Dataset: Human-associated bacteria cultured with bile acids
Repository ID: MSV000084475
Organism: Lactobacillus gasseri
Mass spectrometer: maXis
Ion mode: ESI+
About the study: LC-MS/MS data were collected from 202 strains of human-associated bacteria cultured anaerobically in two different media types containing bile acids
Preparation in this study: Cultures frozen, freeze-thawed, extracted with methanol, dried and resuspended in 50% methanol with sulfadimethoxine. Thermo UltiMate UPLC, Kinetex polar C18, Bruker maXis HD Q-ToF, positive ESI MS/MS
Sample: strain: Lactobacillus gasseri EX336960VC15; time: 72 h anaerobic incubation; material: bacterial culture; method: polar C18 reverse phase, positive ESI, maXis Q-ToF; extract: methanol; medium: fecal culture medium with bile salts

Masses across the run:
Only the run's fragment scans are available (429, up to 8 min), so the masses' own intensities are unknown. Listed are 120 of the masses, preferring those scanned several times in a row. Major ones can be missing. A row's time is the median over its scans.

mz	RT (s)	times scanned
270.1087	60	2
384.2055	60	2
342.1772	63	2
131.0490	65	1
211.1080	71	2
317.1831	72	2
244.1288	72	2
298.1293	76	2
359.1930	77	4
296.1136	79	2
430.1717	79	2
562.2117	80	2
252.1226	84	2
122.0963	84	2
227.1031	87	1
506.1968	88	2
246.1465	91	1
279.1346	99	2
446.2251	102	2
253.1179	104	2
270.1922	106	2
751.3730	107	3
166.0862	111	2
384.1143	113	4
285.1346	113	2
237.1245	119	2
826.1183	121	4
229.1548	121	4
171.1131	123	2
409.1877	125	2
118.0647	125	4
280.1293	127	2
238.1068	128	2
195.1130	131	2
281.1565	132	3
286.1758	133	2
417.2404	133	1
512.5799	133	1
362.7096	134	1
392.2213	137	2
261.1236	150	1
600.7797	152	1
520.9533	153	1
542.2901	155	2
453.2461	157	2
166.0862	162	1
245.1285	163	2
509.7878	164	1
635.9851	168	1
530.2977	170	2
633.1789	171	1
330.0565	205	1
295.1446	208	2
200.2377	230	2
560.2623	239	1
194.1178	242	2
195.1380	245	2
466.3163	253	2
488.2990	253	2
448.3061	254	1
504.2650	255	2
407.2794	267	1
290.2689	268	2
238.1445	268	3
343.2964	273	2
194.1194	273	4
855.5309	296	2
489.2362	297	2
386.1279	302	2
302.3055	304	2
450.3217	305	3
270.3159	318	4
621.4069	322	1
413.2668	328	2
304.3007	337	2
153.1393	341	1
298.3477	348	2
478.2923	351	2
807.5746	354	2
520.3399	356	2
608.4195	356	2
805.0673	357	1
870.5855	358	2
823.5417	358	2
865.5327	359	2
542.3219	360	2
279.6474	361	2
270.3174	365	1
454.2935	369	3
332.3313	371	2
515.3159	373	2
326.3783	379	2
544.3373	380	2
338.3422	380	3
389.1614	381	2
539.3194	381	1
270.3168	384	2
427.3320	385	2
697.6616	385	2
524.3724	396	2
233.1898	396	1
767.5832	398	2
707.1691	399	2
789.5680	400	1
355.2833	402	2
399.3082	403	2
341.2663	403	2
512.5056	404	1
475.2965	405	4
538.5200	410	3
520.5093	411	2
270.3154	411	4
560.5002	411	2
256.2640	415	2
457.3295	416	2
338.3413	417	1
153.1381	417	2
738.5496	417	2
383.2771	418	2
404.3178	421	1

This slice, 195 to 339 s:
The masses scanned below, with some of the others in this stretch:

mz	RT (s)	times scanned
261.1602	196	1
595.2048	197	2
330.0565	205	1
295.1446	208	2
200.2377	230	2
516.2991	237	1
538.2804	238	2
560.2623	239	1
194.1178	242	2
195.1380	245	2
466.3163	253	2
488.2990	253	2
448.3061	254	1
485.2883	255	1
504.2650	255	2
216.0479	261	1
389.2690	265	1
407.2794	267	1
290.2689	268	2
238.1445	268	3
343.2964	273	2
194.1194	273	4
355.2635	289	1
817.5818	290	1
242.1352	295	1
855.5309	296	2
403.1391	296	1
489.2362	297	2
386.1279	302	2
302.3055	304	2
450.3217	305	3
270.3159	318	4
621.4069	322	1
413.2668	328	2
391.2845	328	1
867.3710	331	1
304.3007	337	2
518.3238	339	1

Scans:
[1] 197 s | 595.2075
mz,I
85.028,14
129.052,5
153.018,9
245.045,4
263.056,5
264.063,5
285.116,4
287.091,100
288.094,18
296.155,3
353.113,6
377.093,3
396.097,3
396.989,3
Small ions: 85.028 C4H5O2+. Formula candidates: C34H31N2O8+, score 0.11.

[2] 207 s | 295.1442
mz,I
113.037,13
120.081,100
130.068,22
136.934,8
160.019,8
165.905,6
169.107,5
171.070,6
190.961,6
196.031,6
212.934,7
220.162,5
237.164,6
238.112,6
Likely formula C18H18N2O2 ([M+H]+, ion C18H19N2O2+). Confidence 0.76.
Assigned peaks:
- 120.081 C8H10N+

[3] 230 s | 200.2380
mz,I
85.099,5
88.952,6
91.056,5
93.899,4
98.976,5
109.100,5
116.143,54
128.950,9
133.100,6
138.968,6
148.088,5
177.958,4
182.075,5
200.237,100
The ion is C13H30N+. This scan alone may not settle the call. Confidence 0.93.
Assigned peaks:
- 116.143 C7H18N+ (loss of C6H12)
- 200.237 precursor

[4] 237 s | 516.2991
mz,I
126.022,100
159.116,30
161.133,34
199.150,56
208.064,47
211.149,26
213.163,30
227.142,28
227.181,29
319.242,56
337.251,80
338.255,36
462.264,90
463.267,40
Formula C26H45NO7S, ion [M+H]+. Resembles Taurocholic acid (CC(CCC(=O)NCCS(=O)(=O)O)C1CCC2C3C(O)CC4CC(O)CCC4(C)C3CC(O)C12C) but not peak for peak; possibly an isomer. The isomer taurohyocholic acid (CC(CCC(=O)NCCS(=O)(=O)O)C1CCC2C3C(O)C(O)C4CC(O)CCC4(C)C3CCC12C) fits about as well. Compound class: Lipids and lipid-like molecules / Steroids and steroid derivatives.
Assigned peaks:
- 126.022 C2H8NO3S+
- 159.116 C12H15+
- 208.064 C7H14NO4S+
- 213.163 C16H21+
- 227.142 C16H19O+
- 319.242 C24H31+
- 337.251 C24H33O+
- 462.264 C26H40NO4S+ (loss of 3 H2O)

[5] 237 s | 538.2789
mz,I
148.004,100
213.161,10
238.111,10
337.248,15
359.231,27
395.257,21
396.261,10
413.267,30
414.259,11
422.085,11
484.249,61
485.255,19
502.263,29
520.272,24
Elutes with scan 4, and the two masses fit one molecule, C26H45NO7S, as [M+H]+ there and [M+Na]+ here. Level 3: C26H45NO7S | [M+Na]+ | Taurocholic acid or isomer | CC(CCC(=O)NCCS(=O)(=O)O)C1CCC2C3C(O)CC4CC(O)CCC4(C)C3CC(O)C12C. Belongs to Lipids and lipid-like molecules > Steroids and steroid derivatives.
Assigned peaks:
- 148.004 C2H7NNaO3S+
- 337.248 C22H34NaO+

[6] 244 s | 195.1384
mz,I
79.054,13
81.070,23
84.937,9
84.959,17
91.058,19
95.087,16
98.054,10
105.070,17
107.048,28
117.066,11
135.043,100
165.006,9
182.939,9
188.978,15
Tentative composition C12H19O2+. Much of the strong signal is not assigned to this ion.

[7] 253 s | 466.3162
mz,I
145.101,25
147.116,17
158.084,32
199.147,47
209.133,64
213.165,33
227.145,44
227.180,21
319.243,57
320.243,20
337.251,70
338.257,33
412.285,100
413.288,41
Putatively glycocholic acid (C26H43NO6, [M+H]+): CC(CCC(O)=NCC(=O)O)C1CCC2C3C(O)CC4CC(O)CCC4(C)C3CC(O)C12C. Compound class: Lipids and lipid-like molecules / Steroids and steroid derivatives.
Assigned peaks:
- 145.101 C11H13+
- 147.116 C11H15+
- 199.147 C15H19+
- 209.133 C16H17+
- 227.180 C17H23+
- 319.243 C24H31+
- 320.243 C16H34NO5+
- 337.251 C24H33O+
- 412.285 C26H38NO3+ (loss of 3 H2O)

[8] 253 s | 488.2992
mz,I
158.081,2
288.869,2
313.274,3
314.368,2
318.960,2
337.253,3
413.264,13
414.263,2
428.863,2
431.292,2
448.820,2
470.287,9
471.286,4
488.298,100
Appears at about the same time as scan 7, and the two masses fit one molecule, C26H43NO6, as [M+H]+ there and [M+Na]+ here. [M+Na]+ of C26H43NO6; a weak lead is glycocholic acid, CC(CCC(=O)NCC(=O)O)C1CCC2C3C(O)CC4CC(O)CCC4(C)C3CC(O)C12C or something close to it.

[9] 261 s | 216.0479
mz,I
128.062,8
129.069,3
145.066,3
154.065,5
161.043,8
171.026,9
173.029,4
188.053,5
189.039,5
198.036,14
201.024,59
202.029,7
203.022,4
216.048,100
Likely formula C12H9NOS ([M+H]+, ion C12H10NOS+). Confidence 0.99.
Assigned peaks:
- 128.062 C10H8+•
- 154.065 C11H8N+ (loss of CH2OS)
- 171.026 C11H7S+ (loss of CH3NO)
- 188.053 C11H10NS+ (loss of CO)
- 198.036 C12H8NS+ (loss of H2O)
- 201.024 C11H7NOS+•
- 216.048 precursor

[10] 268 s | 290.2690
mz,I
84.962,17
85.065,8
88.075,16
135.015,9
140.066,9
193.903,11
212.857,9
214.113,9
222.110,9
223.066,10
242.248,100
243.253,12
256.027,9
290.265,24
Tentative composition C16H36NO3+. Confidence 0.84.
Assigned peaks:
- 85.065 C5H9O+
- 88.075 C4H10NO+
- 242.248 C15H32NO+ (loss of CH4O2)
- 290.265 precursor

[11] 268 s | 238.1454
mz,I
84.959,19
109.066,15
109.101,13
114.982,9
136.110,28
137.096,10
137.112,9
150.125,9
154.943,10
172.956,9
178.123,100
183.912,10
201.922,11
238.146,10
Precursor loses C2H4O2 to 178.123. Small ions: 137.096 C9H13O+.

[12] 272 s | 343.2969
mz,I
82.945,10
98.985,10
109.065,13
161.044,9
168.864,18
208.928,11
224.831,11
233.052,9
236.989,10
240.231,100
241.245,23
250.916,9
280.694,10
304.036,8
The ion is C19H39N2O3+. This scan alone may not settle the call. Confidence 0.95.
Assigned peaks:
- 109.065 C7H9O+
- 240.231 C15H30NO+

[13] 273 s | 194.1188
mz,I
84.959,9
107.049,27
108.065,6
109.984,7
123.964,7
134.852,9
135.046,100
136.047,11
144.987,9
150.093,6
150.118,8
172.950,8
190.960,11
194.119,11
Precursor loses C3H9N to 135.046. Small ions: 107.049 C7H7O+.

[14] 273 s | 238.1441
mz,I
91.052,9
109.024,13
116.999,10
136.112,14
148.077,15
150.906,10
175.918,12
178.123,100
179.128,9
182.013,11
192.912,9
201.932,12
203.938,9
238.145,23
Tentative composition C13H20NO3+. Confidence 0.79.
Assigned peaks:
- 136.112 C9H14N+
- 178.123 C11H16NO+ (loss of C2H4O2)
- 238.145 precursor

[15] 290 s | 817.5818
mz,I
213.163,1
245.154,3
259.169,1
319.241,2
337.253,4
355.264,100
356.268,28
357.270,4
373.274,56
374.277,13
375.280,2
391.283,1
The ion is C48H81O10+. Confidence 1.00. Class: Steroids and steroid derivatives.
Assigned peaks:
- 337.253 C24H33O+
- 355.264 C24H35O2+
- 373.274 C24H37O3+

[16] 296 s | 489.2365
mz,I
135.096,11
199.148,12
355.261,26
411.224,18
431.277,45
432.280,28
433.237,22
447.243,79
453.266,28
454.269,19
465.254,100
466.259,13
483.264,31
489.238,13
Not annotated.

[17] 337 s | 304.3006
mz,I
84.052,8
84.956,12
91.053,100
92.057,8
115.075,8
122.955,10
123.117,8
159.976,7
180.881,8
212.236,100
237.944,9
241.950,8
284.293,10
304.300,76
The ion is C21H38N+. Confidence 0.99. Class: Benzene and substituted derivatives.
Assigned peaks:
- 91.053 C7H7+
- 123.117 C9H15+
- 212.236 C14H30N+ (loss of C7H8)
- 304.300 precursor

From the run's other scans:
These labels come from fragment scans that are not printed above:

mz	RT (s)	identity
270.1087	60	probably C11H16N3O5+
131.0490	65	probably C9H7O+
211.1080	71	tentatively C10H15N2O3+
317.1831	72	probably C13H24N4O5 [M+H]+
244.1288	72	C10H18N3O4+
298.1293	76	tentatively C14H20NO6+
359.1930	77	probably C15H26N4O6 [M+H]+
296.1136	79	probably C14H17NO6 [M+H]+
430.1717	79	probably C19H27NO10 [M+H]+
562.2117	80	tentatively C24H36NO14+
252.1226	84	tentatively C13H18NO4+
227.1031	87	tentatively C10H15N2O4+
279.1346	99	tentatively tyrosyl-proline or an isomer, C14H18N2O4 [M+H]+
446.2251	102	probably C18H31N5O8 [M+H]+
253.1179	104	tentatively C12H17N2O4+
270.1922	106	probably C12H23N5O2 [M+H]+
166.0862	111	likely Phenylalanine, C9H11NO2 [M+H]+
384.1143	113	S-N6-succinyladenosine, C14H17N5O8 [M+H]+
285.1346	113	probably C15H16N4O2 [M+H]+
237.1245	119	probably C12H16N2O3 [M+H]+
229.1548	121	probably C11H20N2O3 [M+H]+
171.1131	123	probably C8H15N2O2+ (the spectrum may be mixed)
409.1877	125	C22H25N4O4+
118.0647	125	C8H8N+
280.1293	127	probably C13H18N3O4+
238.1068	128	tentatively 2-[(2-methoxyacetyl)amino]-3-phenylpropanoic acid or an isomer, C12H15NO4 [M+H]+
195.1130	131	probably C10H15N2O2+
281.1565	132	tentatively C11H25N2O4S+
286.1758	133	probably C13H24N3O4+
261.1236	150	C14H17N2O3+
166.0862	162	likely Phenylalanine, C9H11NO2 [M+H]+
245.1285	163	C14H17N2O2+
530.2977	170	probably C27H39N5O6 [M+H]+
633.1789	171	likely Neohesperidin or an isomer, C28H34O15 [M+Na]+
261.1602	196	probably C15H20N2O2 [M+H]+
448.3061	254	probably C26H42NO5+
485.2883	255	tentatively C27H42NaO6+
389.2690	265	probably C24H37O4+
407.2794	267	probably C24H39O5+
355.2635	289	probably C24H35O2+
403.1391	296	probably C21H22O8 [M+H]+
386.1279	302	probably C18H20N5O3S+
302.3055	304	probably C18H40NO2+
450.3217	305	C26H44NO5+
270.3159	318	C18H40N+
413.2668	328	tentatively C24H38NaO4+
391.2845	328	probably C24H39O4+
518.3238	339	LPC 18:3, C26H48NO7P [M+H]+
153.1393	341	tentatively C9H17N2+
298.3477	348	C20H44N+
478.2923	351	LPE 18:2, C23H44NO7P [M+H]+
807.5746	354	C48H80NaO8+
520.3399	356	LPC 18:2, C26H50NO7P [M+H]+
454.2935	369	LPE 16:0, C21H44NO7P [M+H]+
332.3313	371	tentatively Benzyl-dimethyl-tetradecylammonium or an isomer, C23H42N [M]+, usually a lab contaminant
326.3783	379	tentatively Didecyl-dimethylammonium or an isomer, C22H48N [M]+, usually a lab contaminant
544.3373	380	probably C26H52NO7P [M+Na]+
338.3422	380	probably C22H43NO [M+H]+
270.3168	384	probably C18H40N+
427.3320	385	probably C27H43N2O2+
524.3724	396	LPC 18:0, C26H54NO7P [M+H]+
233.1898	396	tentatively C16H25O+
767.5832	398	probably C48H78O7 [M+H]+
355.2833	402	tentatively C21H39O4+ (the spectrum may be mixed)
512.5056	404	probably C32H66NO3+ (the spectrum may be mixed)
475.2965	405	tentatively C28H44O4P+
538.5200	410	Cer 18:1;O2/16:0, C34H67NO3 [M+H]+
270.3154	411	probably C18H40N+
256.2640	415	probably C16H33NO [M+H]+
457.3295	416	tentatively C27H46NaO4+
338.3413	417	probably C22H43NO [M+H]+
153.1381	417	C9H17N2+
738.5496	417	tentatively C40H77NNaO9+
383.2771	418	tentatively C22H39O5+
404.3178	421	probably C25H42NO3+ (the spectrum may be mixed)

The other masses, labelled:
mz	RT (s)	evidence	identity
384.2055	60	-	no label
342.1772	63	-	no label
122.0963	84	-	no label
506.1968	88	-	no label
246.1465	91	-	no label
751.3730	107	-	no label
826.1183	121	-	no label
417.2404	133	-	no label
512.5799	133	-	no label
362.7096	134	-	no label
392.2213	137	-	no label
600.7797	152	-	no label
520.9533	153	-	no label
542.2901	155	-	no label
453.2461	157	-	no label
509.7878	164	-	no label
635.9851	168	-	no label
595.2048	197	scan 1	no label
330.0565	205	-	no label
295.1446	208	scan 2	probably C18H18N2O2 [M+H]+
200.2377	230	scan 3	probably C13H30N+
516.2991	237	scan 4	tentatively Taurocholic acid or an isomer, C26H45NO7S [M+H]+
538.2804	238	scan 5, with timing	probably [M+Na]+ of the molecule that gives 516.2991 (tentatively Taurocholic acid or an isomer)
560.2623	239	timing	probably [M+2Na-H]+ of the molecule that gives 516.2991 (tentatively Taurocholic acid or an isomer)
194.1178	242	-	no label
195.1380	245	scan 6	tentatively C12H19O2+ (the spectrum may be mixed)
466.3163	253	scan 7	putatively glycocholic acid, C26H43NO6 [M+H]+
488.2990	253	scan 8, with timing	probably [M+Na]+ of the molecule that gives 466.3163 (putatively glycocholic acid)
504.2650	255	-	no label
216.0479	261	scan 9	probably C12H9NOS [M+H]+
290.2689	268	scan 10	tentatively C16H36NO3+
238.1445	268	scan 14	tentatively C13H20NO3+
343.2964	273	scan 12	probably C19H39N2O3+
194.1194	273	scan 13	no label
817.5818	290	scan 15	C48H81O10+
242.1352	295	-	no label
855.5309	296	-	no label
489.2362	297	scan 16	no label
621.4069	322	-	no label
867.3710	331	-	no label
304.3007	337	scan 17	C21H38N+
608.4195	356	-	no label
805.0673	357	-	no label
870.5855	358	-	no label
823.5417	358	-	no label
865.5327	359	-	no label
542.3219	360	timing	probably [M+Na]+ of the molecule that gives 520.3399 (LPC 18:2)
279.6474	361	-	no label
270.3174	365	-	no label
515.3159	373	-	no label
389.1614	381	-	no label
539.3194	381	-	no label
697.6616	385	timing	probably [2M+Na]+ of the molecule that gives 338.3422 (C22H43NO)
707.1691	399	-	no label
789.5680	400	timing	probably [M+Na]+ of the molecule that gives 767.5832 (C48H78O7)
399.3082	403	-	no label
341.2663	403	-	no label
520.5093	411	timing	probably [M+H-H2O]+ of the molecule that gives 538.5200 (Cer 18:1;O2/16:0)
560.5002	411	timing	probably [M+Na]+ of the molecule that gives 538.5200 (Cer 18:1;O2/16:0)

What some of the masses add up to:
- At 237 s, 3 masses probably come from one molecule, tentatively Taurocholic acid or an isomer (C26H45NO7S): 516.2991 [M+H]+, 538.2804 [M+Na]+ and 560.2623 [M+2Na-H]+.
- At 253 s, 2 masses probably come from one molecule, putatively glycocholic acid (C26H43NO6): 466.3163 [M+H]+ and 488.2990 [M+Na]+.
- At 356 s, 2 masses probably come from one molecule, LPC 18:2 (C26H50NO7P): 520.3399 [M+H]+ and 542.3219 [M+Na]+.
- At 380 s, 2 masses probably come from one molecule, C22H43NO: 338.3422 [M+H]+ and 697.6616 [2M+Na]+.
- At 398 s, 2 masses probably come from one molecule, C48H78O7: 767.5832 [M+H]+ and 789.5680 [M+Na]+.
- At 410 s, 3 masses probably come from one molecule, Cer 18:1;O2/16:0 (C34H67NO3): 538.5200 [M+H]+, 560.5002 [M+Na]+ and 520.5093 [M+H-H2O]+.